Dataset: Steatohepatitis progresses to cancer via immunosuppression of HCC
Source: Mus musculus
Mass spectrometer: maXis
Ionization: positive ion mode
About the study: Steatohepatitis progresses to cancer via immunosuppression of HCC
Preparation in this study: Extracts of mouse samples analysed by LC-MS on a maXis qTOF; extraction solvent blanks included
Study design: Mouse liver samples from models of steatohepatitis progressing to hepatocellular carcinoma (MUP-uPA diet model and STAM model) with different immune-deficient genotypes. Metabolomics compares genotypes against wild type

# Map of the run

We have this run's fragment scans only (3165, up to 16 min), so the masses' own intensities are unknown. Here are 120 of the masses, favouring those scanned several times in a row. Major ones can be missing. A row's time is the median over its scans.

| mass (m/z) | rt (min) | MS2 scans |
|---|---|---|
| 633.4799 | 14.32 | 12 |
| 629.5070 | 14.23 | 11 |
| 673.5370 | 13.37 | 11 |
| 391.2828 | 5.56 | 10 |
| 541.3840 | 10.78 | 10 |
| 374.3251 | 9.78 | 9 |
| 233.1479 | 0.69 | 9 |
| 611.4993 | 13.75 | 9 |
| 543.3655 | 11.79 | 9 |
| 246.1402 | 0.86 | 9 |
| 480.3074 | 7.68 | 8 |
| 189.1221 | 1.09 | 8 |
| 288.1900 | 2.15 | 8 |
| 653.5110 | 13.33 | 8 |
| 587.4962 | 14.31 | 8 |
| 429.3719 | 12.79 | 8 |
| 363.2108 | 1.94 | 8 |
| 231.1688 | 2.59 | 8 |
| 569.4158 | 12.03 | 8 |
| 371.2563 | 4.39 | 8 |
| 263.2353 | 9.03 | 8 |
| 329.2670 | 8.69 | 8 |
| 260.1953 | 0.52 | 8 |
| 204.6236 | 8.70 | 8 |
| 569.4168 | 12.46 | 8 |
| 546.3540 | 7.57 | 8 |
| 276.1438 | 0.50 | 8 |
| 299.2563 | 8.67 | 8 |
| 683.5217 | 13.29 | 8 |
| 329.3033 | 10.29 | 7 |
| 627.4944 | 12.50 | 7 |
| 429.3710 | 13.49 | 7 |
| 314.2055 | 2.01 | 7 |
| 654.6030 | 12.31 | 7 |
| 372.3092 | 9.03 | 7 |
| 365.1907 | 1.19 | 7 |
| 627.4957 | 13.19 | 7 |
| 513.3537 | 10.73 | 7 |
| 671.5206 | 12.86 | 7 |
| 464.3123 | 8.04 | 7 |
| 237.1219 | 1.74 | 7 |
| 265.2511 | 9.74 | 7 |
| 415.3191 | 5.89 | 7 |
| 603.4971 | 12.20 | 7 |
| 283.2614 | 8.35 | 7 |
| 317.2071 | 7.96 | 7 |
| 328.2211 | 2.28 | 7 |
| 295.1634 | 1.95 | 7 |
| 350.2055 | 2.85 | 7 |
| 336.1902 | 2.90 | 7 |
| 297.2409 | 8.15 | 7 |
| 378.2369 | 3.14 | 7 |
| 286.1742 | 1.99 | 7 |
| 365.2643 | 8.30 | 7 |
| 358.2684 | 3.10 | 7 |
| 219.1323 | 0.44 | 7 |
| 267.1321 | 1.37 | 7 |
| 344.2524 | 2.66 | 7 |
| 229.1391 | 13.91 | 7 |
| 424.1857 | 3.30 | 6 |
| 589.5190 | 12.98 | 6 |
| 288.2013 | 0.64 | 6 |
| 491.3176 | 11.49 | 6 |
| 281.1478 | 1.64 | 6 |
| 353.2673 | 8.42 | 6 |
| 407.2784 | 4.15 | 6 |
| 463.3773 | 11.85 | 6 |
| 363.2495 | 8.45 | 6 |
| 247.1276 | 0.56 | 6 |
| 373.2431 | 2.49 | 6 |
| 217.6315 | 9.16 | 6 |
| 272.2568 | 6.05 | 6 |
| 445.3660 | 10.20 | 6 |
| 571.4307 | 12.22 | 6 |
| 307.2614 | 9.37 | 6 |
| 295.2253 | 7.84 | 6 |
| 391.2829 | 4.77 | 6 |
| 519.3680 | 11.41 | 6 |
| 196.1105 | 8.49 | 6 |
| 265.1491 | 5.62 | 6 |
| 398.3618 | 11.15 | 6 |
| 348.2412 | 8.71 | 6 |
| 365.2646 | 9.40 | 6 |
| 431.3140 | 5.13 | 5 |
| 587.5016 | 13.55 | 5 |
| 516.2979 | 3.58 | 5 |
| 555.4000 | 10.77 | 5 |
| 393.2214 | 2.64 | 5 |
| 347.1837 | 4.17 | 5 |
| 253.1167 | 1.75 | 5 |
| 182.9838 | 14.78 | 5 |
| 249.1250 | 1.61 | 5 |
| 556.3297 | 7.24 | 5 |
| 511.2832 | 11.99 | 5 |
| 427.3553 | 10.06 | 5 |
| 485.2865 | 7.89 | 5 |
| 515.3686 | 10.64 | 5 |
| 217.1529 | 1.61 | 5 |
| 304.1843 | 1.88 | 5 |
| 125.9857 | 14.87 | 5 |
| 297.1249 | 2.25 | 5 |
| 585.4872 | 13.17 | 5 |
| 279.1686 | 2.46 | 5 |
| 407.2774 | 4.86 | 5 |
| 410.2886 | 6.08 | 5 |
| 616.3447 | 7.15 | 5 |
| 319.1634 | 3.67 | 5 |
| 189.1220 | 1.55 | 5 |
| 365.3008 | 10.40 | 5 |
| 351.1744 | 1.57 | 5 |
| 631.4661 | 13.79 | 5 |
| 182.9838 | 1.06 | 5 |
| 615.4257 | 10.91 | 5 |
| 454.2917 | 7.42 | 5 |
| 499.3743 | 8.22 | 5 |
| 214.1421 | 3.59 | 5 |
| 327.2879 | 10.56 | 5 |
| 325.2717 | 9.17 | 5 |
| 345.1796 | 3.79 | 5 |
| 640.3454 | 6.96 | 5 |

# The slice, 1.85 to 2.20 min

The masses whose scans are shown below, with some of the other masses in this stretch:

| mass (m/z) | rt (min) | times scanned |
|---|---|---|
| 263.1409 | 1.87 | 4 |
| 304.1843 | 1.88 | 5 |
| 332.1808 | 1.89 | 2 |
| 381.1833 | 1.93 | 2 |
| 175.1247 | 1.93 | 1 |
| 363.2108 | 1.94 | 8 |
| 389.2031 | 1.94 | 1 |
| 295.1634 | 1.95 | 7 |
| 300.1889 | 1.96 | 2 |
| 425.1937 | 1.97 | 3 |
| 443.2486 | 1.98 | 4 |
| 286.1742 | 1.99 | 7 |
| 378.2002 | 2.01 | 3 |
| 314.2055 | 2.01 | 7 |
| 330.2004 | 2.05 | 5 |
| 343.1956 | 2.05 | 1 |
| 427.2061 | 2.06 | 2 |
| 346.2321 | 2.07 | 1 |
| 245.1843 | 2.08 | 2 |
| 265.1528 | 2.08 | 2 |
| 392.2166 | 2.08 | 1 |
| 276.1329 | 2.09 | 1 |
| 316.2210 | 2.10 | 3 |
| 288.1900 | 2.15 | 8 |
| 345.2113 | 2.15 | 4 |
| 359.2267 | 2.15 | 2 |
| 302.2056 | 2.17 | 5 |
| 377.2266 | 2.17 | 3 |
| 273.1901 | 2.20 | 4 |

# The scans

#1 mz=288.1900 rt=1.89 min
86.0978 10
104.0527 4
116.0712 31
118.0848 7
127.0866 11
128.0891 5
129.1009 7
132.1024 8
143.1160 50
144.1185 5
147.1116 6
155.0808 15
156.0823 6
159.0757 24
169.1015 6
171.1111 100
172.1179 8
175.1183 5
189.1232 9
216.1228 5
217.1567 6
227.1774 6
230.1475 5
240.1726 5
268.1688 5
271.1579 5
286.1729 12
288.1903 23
C13H26N3O4+; most likely C13H25N3O4 as [M+H]+. No structure assigned. (p = 0.95).
Candidates for C13H25N3O4 [M+H]+, with the chance of each:
- Gly-Leu-Val, CC(C)CC(NC(=O)CN)C(=O)NC(C(=O)O)C(C)C, p=6%
- Gly-Ile-Val, CCC(C)C(NC(=O)CN)C(=O)NC(C(=O)O)C(C)C, p=4%
- not listed, p=90%
Peak formulas, by exact mass:
- 288.1903 C13H26N3O4+ (precursor)
- 230.1475 C10H20N3O3+ (C3H6O lost)
- 216.1228 C10H18NO4+ (C3H8N2 lost)
- 189.1232 C8H17N2O3+ (C5H9NO lost)
- 171.1111 C8H15N2O2+
- 159.0757 C6H11N2O3+
- 155.0808 C7H11N2O2+
- 147.1116 C6H15N2O2+
- 143.1160 C7H15N2O+
- 132.1024 C6H14NO2+
- 129.1009 C6H13N2O+
- 127.0866 C6H11N2O+
- 118.0848 C5H12NO2+
- 116.0712 C5H10NO2+

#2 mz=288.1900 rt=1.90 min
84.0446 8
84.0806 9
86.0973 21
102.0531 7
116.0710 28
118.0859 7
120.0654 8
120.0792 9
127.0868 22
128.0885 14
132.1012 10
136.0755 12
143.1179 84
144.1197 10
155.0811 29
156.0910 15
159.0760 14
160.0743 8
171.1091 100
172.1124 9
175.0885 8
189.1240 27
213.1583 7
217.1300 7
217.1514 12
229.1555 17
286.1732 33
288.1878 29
C13H26N3O4+; most likely C13H25N3O4 as [M+H]+. No structure assigned. (p = 0.95).
Candidates for C13H25N3O4 [M+H]+, with the chance of each:
- Gly-Leu-Val, CC(C)CC(NC(=O)CN)C(=O)NC(C(=O)O)C(C)C, p=6%
- Gly-Ile-Val, CCC(C)C(NC(=O)CN)C(=O)NC(C(=O)O)C(C)C, p=4%
- not listed, p=90%
Peak formulas, by exact mass:
- 288.1878 C13H26N3O4+ (precursor)
- 213.1583 C11H21N2O2+ (C2H5NO2 lost)
- 189.1240 C8H17N2O3+ (C5H9NO lost)
- 160.0743 C10H10NO+
- 159.0760 C6H11N2O3+
- 155.0811 C7H11N2O2+
- 143.1179 C7H15N2O+
- 136.0755 C8H10NO+
- 132.1012 C6H14NO2+
- 127.0868 C6H11N2O+
- 120.0792 C8H10N+
- 120.0654 C4H10NO3+
- 118.0859 C5H12NO2+
- 116.0710 C5H10NO2+
- 84.0806 C5H10N+
- 84.0446 C4H6NO+

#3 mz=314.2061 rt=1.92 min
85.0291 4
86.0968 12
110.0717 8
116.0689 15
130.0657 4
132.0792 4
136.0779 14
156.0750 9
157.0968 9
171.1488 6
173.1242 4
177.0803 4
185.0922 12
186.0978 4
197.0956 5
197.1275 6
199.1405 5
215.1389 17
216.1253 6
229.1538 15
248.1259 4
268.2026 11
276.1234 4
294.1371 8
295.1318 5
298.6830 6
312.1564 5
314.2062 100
Ion formula probably C15H28N3O4+. (p = 0.59).
Peak formulas, by exact mass:
- 314.2062 C15H28N3O4+ (precursor)
- 268.2026 C14H26N3O2+ (CH2O2 lost)
- 229.1538 C11H21N2O3+ (C4H7NO lost)
- 216.1253 C13H16N2O+•
- 215.1389 C10H19N2O3+ (C5H9NO lost)
- 197.1275 C10H17N2O2+
- 185.0922 C8H13N2O3+
- 171.1488 C9H19N2O+
- 157.0968 C7H13N2O2+
- 156.0750 C6H10N3O2+
- 132.0792 C9H10N+
- 130.0657 C9H8N+
- 116.0689 C5H10NO2+
- 110.0717 C5H8N3+
- 86.0968 C5H12N+
- 85.0291 C4H5O2+

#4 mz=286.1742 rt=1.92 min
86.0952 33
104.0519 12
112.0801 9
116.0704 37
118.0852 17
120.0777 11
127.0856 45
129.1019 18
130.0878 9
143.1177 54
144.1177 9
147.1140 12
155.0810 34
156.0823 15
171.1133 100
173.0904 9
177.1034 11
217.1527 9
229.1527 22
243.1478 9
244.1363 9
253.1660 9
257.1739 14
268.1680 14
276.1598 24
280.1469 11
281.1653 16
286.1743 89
C13H24N3O4+; most likely C13H23N3O4 as [M+H]+. No structure assigned. (p = 0.79).
Candidates for C13H23N3O4 [M+H]+, with the chance of each:
- CC(C)CC(N)C(=O)NCC(=O)N1CCCC1C(=O)O, p=21%
- Gly-Leu-Pro, CC(C)CC(NC(=O)CN)C(=O)N1CCCC1C(=O)O, p=7%
- Gly-Ile-Pro, CCC(C)C(NC(=O)CN)C(=O)N1CCCC1C(=O)O, p=7%
- Ile-Gly-Pro, CCC(C)C(N)C(=O)NCC(=O)N1CCCC1C(=O)O, p=7%
- not listed, p=58%
Peak formulas, by exact mass:
- 286.1743 C13H24N3O4+ (precursor)
- 229.1527 C11H21N2O3+ (C2H3NO lost)
- 217.1527 C10H21N2O3+ (C3H3NO lost)
- 173.0904 C7H13N2O3+
- 171.1133 C8H15N2O2+
- 155.0810 C7H11N2O2+
- 143.1177 C7H15N2O+
- 129.1019 C6H13N2O+
- 127.0856 C6H11N2O+
- 118.0852 C5H12NO2+
- 116.0704 C5H10NO2+
- 86.0952 C5H12N+

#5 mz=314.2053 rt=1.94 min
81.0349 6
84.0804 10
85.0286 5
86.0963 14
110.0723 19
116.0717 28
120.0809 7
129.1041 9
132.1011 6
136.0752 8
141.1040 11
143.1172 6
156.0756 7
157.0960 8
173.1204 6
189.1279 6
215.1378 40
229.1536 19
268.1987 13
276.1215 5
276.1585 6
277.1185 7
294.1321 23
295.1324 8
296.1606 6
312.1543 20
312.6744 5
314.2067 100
Ion formula probably C15H28N3O4+. (p = 0.61).
Peak formulas, by exact mass:
- 314.2067 C15H28N3O4+ (precursor)
- 268.1987 C14H26N3O2+ (CH2O2 lost)
- 229.1536 C11H21N2O3+ (C4H7NO lost)
- 215.1378 C10H19N2O3+ (C5H9NO lost)
- 189.1279 C13H17O+
- 173.1204 C12H15N+•
- 157.0960 C7H13N2O2+
- 156.0756 C6H10N3O2+
- 143.1172 C7H15N2O+
- 136.0752 C8H10NO+
- 132.1011 C6H14NO2+
- 120.0809 C8H10N+
- 86.0963 C5H12N+
- 85.0286 C4H5O2+
- 84.0804 C5H10N+

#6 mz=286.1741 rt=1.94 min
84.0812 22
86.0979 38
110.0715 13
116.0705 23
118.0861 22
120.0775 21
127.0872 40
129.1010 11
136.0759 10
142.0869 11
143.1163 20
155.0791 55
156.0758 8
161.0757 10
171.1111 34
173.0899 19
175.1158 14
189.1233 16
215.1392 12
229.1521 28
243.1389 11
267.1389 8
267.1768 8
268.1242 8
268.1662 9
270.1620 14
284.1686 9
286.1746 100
C13H24N3O4+; most likely C13H23N3O4 as [M+H]+. No structure assigned. (p = 0.95).
Peak formulas, by exact mass:
- 286.1746 C13H24N3O4+ (precursor)
- 268.1662 C13H22N3O3+ (H2O lost)
- 229.1521 C11H21N2O3+ (C2H3NO lost)
- 215.1392 C10H19N2O3+ (C3H5NO lost)
- 189.1233 C8H17N2O3+ (C5H7NO lost)
- 171.1111 C8H15N2O2+
- 156.0758 C6H10N3O2+
- 143.1163 C7H15N2O+
- 142.0869 C7H12NO2+
- 136.0759 C8H10NO+
- 129.1010 C6H13N2O+
- 127.0872 C6H11N2O+
- 118.0861 C5H12NO2+
- 116.0705 C5H10NO2+
- 110.0715 C5H8N3+
- 84.0812 C5H10N+

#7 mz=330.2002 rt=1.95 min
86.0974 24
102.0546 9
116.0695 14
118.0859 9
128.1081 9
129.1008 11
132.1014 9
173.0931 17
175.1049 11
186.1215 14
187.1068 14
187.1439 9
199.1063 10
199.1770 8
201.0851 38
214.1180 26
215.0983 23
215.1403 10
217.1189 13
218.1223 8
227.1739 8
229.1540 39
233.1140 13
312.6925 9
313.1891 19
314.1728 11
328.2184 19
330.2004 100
Ion formula probably C15H28N3O5+. This scan alone may not settle the call. (p = 0.83).
Candidates for C15H27N3O5 [M+H]+, with the chance of each:
- Thr-Ile-Pro, CCC(C)C(NC(=O)C(N)C(C)O)C(=O)N1CCCC1C(=O)O, p=10%
- Thr-Leu-Pro, CC(C)CC(NC(=O)C(N)C(C)O)C(=O)N1CCCC1C(=O)O, p=9%
- Ile-Thr-Pro, CCC(C)C(N)C(=O)NC(C(=O)N1CCCC1C(=O)O)C(C)O, p=8%
- Leu-Thr-Pro, CC(C)CC(N)C(=O)NC(C(=O)N1CCCC1C(=O)O)C(C)O, p=6%
- not listed, p=67%
Peak formulas, by exact mass:
- 330.2004 C15H28N3O5+ (precursor)
- 233.1140 C12H15N3O2+•
- 229.1540 C11H21N2O3+
- 227.1739 C12H23N2O2+
- 217.1189 C9H17N2O4+
- 215.1403 C13H17N3+•
- 214.1180 C9H16N3O3+
- 201.0851 C8H13N2O4+
- 199.1063 C9H15N2O3+
- 187.1439 C9H19N2O2+
- 187.1068 C8H15N2O3+
- 186.1215 C8H16N3O2+
- 173.0931 C10H11N3+•
- 132.1014 C6H14NO2+
- 129.1008 C6H13N2O+
- 118.0859 C5H12NO2+
- 116.0695 C5H10NO2+
- 102.0546 C4H8NO2+

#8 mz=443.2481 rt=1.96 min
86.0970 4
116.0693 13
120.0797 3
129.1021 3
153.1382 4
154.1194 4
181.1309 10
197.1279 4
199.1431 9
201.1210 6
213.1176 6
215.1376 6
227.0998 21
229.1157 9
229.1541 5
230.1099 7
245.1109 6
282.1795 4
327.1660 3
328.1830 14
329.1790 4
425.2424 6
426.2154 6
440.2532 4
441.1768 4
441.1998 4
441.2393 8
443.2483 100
C20H35N4O7+; most likely C20H34N4O7 as [M+H]+. No structure assigned. (p = 0.78).
Peak formulas, by exact mass:
- 443.2483 C20H35N4O7+ (precursor)
- 329.1790 C14H25N4O5+
- 328.1830 C15H26N3O5+
- 327.1660 C14H23N4O5+
- 282.1795 C14H24N3O3+
- 245.1109 C10H17N2O5+
- 229.1541 C11H21N2O3+
- 229.1157 C10H17N2O4+
- 215.1376 C10H19N2O3+
- 213.1176 C5H17N4O5+
- 201.1210 C9H17N2O3+
- 199.1431 C10H19N2O2+
- 197.1279 C10H17N2O2+
- 153.1382 C9H17N2+
- 129.1021 C6H13N2O+
- 120.0797 C8H10N+
- 116.0693 C5H10NO2+
- 86.0970 C5H12N+

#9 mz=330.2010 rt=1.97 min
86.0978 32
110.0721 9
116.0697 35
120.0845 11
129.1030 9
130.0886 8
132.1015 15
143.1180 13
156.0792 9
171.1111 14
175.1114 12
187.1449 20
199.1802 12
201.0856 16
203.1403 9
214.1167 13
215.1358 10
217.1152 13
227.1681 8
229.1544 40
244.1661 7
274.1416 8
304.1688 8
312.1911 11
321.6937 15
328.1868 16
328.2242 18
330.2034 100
Ion formula probably C15H28N3O5+.

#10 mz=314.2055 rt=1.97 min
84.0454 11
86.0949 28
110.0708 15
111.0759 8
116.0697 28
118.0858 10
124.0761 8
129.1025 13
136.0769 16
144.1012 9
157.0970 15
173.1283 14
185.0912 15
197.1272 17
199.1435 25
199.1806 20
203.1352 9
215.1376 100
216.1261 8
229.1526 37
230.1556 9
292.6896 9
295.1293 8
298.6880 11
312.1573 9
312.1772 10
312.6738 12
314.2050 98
Ion formula probably C15H28N3O4+. (p = 0.59).
Candidates for C15H27N3O4 [M+H]+, with the chance of each:
- Val-Pro-Val, CC(C)C(N)C(=O)N1CCCC1C(=O)NC(C(=O)O)C(C)C, p=7%
- CC(C)CC1NC(=O)C(C(C)C)NC(=O)C(C(C)O)NC1=O (in silico), p=3%
- not listed, p=90%
Peak formulas, by exact mass:
- 314.2050 C15H28N3O4+ (precursor)
- 229.1526 C11H21N2O3+ (C4H7NO lost)
- 215.1376 C10H19N2O3+ (C5H9NO lost)
- 199.1806 C11H23N2O+
- 199.1435 C10H19N2O2+
- 197.1272 C10H17N2O2+
- 185.0912 C8H13N2O3+
- 173.1283 C8H17N2O2+
- 157.0970 C7H13N2O2+
- 144.1012 C7H14NO2+
- 129.1025 C6H13N2O+
- 124.0761 C7H10NO+
- 118.0858 C5H12NO2+
- 116.0697 C5H10NO2+
- 110.0708 C5H8N3+
- 86.0949 C5H12N+

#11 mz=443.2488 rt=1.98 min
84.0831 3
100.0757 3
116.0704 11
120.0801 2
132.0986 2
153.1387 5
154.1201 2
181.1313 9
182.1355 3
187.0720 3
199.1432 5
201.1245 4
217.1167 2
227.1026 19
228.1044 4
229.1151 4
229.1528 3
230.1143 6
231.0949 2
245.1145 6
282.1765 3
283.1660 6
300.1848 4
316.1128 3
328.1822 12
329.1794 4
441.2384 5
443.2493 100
C20H35N4O7+; most likely C20H34N4O7 as [M+H]+. No structure assigned. (p = 0.78).
Peak formulas, by exact mass:
- 443.2493 C20H35N4O7+ (precursor)
- 329.1794 C14H25N4O5+
- 316.1128 C12H18N3O7+
- 231.0949 C9H15N2O5+
- 229.1528 C11H21N2O3+
- 227.1026 C10H15N2O4+
- 217.1167 C9H17N2O4+
- 201.1245 C12H15N3+•
- 199.1432 C10H19N2O2+
- 187.0720 C10H9N3O+•
- 153.1387 C9H17N2+
- 120.0801 C8H10N+
- 116.0704 C5H10NO2+
- 100.0757 C5H10NO+

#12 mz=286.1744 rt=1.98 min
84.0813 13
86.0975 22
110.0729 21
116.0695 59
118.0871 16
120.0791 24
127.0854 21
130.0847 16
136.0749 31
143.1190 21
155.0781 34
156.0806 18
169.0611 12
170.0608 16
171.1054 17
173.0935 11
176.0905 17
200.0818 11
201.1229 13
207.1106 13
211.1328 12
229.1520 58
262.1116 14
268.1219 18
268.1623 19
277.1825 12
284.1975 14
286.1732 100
C13H24N3O4+; most likely C13H23N3O4 as [M+H]+. No structure assigned. This scan alone may not settle the call. (p = 0.92).
Candidates for C13H23N3O4 [M+H]+, with the chance of each:
- Gly-Leu-Pro, CC(C)CC(NC(=O)CN)C(=O)N1CCCC1C(=O)O, p=6%
- CC(C)CC(N)C(=O)NCC(=O)N1CCCC1C(=O)O, p=3%
- Gly-Ile-Pro, CCC(C)C(NC(=O)CN)C(=O)N1CCCC1C(=O)O, p=3%
- not listed, p=88%
Peak formulas, by exact mass:
- 286.1732 C13H24N3O4+ (precursor)
- 229.1520 C11H21N2O3+ (C2H3NO lost)
- 211.1328 C12H19O3+ (CH5N3O lost)
- 207.1106 C11H15N2O2+
- 201.1229 C9H17N2O3+ (C4H7NO lost)
- 176.0905 C7H14NO4+
- 173.0935 C10H11N3+•
- 169.0611 C7H9N2O3+
- 156.0806 C11H10N+
- 136.0749 C8H10NO+
- 130.0847 C6H12NO2+
- 127.0854 C6H11N2O+
- 120.0791 C8H10N+
- 116.0695 C5H10NO2+
- 84.0813 C5H10N+

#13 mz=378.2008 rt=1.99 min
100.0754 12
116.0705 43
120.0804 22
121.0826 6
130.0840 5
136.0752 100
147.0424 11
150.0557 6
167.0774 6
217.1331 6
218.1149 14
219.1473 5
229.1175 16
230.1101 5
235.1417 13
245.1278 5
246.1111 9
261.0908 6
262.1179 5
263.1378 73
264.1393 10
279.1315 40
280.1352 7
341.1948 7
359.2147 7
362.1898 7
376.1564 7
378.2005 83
C19H28N3O5+; most likely C19H27N3O5 as [M+H]+. No structure assigned. (p = 0.94). Class: Carboxylic acids and derivatives.
Candidates for C19H27N3O5 [M+H]+, with the chance of each:
- Val-Tyr-Pro, CC(C)C(N)C(=O)NC(Cc1ccc(O)cc1)C(=O)N1CCCC1C(=O)O, p=13%
- Tyr-Val-Pro, CC(C)C(NC(=O)C(N)Cc1ccc(O)cc1)C(=O)N1CCCC1C(=O)O, p=4%
- not listed, p=83%
Peak formulas, by exact mass:
- 378.2005 C19H28N3O5+ (precursor)
- 279.1315 C14H19N2O4+ (C5H9NO lost)
- 263.1378 C14H19N2O3+
- 262.1179 C13H16N3O3+
- 246.1111 C14H16NO3+
- 245.1278 C14H17N2O2+
- 235.1417 C13H19N2O2+
- 229.1175 C10H17N2O4+
- 219.1473 C13H19N2O+
- 218.1149 C13H16NO2+
- 217.1331 C13H17N2O+
- 147.0424 C9H7O2+
- 136.0752 C8H10NO+
- 120.0804 C8H10N+
- 116.0705 C5H10NO2+
- 100.0754 C5H10NO+

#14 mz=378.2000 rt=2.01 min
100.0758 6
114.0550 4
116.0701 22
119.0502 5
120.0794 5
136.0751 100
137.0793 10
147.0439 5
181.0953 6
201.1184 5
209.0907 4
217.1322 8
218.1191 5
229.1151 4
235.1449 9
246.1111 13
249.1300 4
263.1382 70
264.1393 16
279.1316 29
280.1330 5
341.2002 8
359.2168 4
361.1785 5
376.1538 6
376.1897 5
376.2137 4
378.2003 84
Tentatively Val-Tyr-Pro, CC(C)C(N)C(=O)NC(Cc1ccc(O)cc1)C(=O)N1CCCC1C(=O)O or a related isomer (C19H27N3O5, [M+H]+). (p = 0.52).
Candidates for C19H27N3O5 [M+H]+, with the chance of each:
- Val-Tyr-Pro, CC(C)C(N)C(=O)NC(Cc1ccc(O)cc1)C(=O)N1CCCC1C(=O)O, p=13%
- NCCCCC(=O)NC(Cc1ccc(O)cc1)C(=O)N1CCCC1C(=O)O (in silico), p=11%
- Tyr-Val-Pro, CC(C)C(NC(=O)C(N)Cc1ccc(O)cc1)C(=O)N1CCCC1C(=O)O, p=7%
- not listed, p=69%
Peak formulas, by exact mass:
- 378.2003 C19H28N3O5+ (precursor)
- 279.1316 C14H19N2O4+ (C5H9NO lost)
- 263.1382 C14H19N2O3+
- 246.1111 C14H16NO3+
- 235.1449 C13H19N2O2+
- 217.1322 C13H17N2O+
- 209.0907 C10H13N2O3+
- 181.0953 C9H13N2O2+
- 147.0439 C9H7O2+
- 136.0751 C8H10NO+
- 120.0794 C8H10N+
- 116.0701 C5H10NO2+
- 114.0550 C5H8NO2+
- 100.0758 C5H10NO+

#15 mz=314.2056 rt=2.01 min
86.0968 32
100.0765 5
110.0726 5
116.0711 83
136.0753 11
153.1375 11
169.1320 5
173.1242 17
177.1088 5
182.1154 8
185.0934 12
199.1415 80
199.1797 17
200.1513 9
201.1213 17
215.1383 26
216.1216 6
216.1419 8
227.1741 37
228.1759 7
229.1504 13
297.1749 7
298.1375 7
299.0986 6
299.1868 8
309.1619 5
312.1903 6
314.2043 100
C15H28N3O4+; most likely C15H27N3O4 as [M+H]+. No structure assigned. (p = 0.93).
Peak formulas, by exact mass:
- 314.2043 C15H28N3O4+ (precursor)
- 227.1741 C12H23N2O2+ (C3H5NO2 lost)
- 216.1216 C10H18NO4+ (C5H10N2 lost)
- 215.1383 C10H19N2O3+ (C5H9NO lost)
- 201.1213 C9H17N2O3+
- 199.1797 C11H23N2O+
- 182.1154 C10H16NO2+
- 169.1320 C9H17N2O+
- 153.1375 C9H17N2+
- 136.0753 C8H10NO+
- 116.0711 C5H10NO2+
- 100.0765 C5H10NO+
- 86.0968 C5H12N+

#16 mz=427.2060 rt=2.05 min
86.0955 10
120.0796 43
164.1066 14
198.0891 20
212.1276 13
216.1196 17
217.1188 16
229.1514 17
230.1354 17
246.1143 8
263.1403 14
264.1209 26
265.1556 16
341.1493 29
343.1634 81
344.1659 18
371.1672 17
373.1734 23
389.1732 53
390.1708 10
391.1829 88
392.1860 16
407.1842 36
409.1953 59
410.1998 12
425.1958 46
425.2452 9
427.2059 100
Losses from the precursor: H2O to 409.1953, 3 H2O to 373.1734, C6H10O5 to 265.1556. By mass alone: 86.0955 C5H12N+.

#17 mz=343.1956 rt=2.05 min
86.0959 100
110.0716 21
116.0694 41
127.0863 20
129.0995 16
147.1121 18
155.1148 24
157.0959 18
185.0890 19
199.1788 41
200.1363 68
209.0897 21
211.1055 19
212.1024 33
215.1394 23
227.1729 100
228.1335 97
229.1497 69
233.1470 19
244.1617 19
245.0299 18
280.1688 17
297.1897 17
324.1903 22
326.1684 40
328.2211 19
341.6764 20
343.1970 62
Ion formula probably C15H27N4O5+. (p = 0.83).
Candidates for C15H26N4O5 [M+H]+, with the chance of each:
- Asn-Ile-Pro, CCC(C)C(NC(=O)C(N)CC(N)=O)C(=O)N1CCCC1C(=O)O, p=19%
- Leu-Asn-Pro, CC(C)CC(N)C(=O)NC(CC(N)=O)C(=O)N1CCCC1C(=O)O, p=15%
- Asn-Leu-Pro, CC(C)CC(NC(=O)C(N)CC(N)=O)C(=O)N1CCCC1C(=O)O, p=9%
- not listed, p=57%
Peak formulas, by exact mass:
- 343.1970 C15H27N4O5+ (precursor)
- 326.1684 C15H24N3O5+ (NH3 lost)
- 297.1897 C14H25N4O3+ (CH2O2 lost)
- 233.1470 C10H21N2O4+
- 228.1335 C10H18N3O3+
- 227.1729 C12H23N2O2+
- 215.1394 C10H19N2O3+
- 212.1024 C9H14N3O3+
- 211.1055 C10H15N2O3+
- 209.0897 C10H13N2O3+
- 199.1788 C11H23N2O+
- 157.0959 C7H13N2O2+
- 147.1121 C6H15N2O2+
- 127.0863 C6H11N2O+
- 116.0694 C5H10NO2+
- 110.0716 C5H8N3+
- 86.0959 C5H12N+

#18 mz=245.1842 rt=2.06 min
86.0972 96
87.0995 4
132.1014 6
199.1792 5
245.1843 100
C12H25N2O3+; most likely C12H24N2O3 as [M+H]+. No structure assigned. (p = 0.99). Class: Carboxylic acids and derivatives.
Candidates for C12H24N2O3 [M+H]+, with the chance of each:
- Isoleucylisoleucine, CCC(C)C(N)C(=O)NC(C(=O)O)C(C)CC, p=6%
- Leucylleucine, CC(C)CC(N)C(=O)NC(CC(C)C)C(=O)O, p=5%
- H-Leu-Ile-OH, CCC(C)C(NC(=O)C(N)CC(C)C)C(=O)O, p=5%
- H-Ile-Leu-OH, CCC(C)C(N)C(=O)NC(CC(C)C)C(=O)O, p=4%
- not listed, p=80%
Peak formulas, by exact mass:
- 245.1843 C12H25N2O3+ (precursor)
- 199.1792 C11H23N2O+ (CH2O2 lost)
- 132.1014 C6H14NO2+
- 86.0972 C5H12N+

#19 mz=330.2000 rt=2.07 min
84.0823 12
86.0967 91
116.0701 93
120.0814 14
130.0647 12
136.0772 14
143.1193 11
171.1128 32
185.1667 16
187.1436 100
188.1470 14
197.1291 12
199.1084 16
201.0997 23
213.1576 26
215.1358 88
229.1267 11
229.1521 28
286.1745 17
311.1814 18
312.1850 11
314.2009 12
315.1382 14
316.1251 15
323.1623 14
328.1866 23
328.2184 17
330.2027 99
C15H28N3O5+; most likely C15H27N3O5 as [M+H]+. No structure assigned. (p = 1.00). Class: Carboxylic acids and derivatives.
Candidates for C15H27N3O5 [M+H]+, with the chance of each:
- Thr-Leu-Pro, CC(C)CC(NC(=O)C(N)C(C)O)C(=O)N1CCCC1C(=O)O, p=8%
- Thr-Ile-Pro, CCC(C)C(NC(=O)C(N)C(C)O)C(=O)N1CCCC1C(=O)O, p=6%
- not listed, p=86%
Peak formulas, by exact mass:
- 330.2027 C15H28N3O5+ (precursor)
- 311.1814 C15H25N3O4+•
- 286.1745 C13H24N3O4+ (C2H4O lost)
- 229.1521 C11H21N2O3+
- 213.1576 C11H21N2O2+
- 199.1084 C9H15N2O3+
- 197.1291 C10H17N2O2+
- 187.1436 C9H19N2O2+
- 171.1128 C8H15N2O2+
- 130.0647 C9H8N+
- 120.0814 C8H10N+
- 116.0701 C5H10NO2+
- 86.0967 C5H12N+

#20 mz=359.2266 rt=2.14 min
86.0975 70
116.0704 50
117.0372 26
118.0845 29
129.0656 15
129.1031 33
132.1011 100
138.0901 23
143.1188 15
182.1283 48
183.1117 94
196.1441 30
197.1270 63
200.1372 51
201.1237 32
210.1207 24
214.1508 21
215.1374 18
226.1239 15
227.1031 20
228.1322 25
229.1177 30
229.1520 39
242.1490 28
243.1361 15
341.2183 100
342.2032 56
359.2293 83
C16H31N4O5+; most likely C16H30N4O5 as [M+H]+. No structure assigned. (p = 0.98).
Peak formulas, by exact mass:
- 359.2293 C16H31N4O5+ (precursor)
- 342.2032 C16H28N3O5+ (NH3 lost)
- 341.2183 C16H29N4O4+ (H2O lost)
- 243.1361 C14H17N3O+•
- 242.1490 C11H20N3O3+
- 229.1520 C11H21N2O3+
- 229.1177 C10H17N2O4+
- 228.1322 C10H18N3O3+
- 227.1031 C10H15N2O4+
- 215.1374 C10H19N2O3+
- 201.1237 C9H17N2O3+
- 200.1372 C9H18N3O2+
- 197.1270 C10H17N2O2+
- 196.1441 C10H18N3O+
- 183.1117 C9H15N2O2+
- 182.1283 C9H16N3O+
- 138.0901 C8H12NO+
- 132.1011 C6H14NO2+
- 129.0656 C5H9N2O2+
- 116.0704 C5H10NO2+

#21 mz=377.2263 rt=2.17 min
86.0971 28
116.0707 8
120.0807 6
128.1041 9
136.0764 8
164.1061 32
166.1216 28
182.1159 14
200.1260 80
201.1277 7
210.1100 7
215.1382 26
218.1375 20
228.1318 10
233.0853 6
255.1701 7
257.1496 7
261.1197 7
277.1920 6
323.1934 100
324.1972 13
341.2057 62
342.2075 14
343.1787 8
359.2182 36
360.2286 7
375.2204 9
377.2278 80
C17H33N2O7+; most likely C17H32N2O7 as [M+H]+. No structure assigned. (p = 0.76).
Peak formulas, by exact mass:
- 377.2278 C17H33N2O7+ (precursor)
- 359.2182 C17H31N2O6+ (H2O lost)
- 341.2057 C17H29N2O5+ (2 H2O lost)
- 323.1934 C17H27N2O4+ (3 H2O lost)
- 277.1920 C16H25N2O2+
- 257.1496 C12H21N2O4+
- 255.1701 C13H23N2O3+
- 218.1375 C10H20NO4+
- 215.1382 C10H19N2O3+
- 200.1260 C10H18NO3+
- 182.1159 C10H16NO2+
- 166.1216 C10H16NO+
- 164.1061 C10H14NO+
- 120.0807 C8H10N+
- 116.0707 C5H10NO2+
- 86.0971 C5H12N+

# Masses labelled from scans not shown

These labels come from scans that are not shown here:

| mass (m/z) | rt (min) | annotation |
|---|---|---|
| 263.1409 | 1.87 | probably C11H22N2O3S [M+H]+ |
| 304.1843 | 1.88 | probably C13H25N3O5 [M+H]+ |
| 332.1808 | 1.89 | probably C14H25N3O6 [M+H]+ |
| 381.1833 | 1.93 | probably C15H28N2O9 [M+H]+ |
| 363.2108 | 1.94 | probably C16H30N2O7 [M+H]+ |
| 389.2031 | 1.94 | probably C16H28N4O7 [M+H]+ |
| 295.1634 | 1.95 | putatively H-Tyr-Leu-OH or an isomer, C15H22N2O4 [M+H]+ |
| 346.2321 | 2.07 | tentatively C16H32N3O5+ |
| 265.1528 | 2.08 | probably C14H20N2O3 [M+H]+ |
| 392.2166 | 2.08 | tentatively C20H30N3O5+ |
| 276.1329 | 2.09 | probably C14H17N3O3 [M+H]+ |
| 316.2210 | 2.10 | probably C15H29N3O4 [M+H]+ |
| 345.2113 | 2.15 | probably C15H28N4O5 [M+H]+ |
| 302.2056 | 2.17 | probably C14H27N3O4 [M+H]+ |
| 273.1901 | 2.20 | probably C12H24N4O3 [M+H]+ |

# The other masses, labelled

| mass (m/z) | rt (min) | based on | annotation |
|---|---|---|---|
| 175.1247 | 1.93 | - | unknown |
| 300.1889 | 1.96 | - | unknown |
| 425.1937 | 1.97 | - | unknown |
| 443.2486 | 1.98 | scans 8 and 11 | probably C20H34N4O7 [M+H]+ |
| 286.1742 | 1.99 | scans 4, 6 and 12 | probably C13H23N3O4 [M+H]+ |
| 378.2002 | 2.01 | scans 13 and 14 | tentatively Val-Tyr-Pro or an isomer, C19H27N3O5 [M+H]+ |
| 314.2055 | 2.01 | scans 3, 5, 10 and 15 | probably C15H27N3O4 [M+H]+ |
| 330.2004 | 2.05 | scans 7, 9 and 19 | probably C15H27N3O5 [M+H]+ |
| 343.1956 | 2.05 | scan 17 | tentatively C15H27N4O5+ |
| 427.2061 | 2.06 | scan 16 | unknown |
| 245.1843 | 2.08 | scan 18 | probably C12H24N2O3 [M+H]+ |
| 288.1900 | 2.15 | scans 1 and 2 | probably C13H25N3O4 [M+H]+ |
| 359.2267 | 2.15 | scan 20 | probably C16H30N4O5 [M+H]+ |
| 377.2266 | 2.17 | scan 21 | probably C17H32N2O7 [M+H]+ |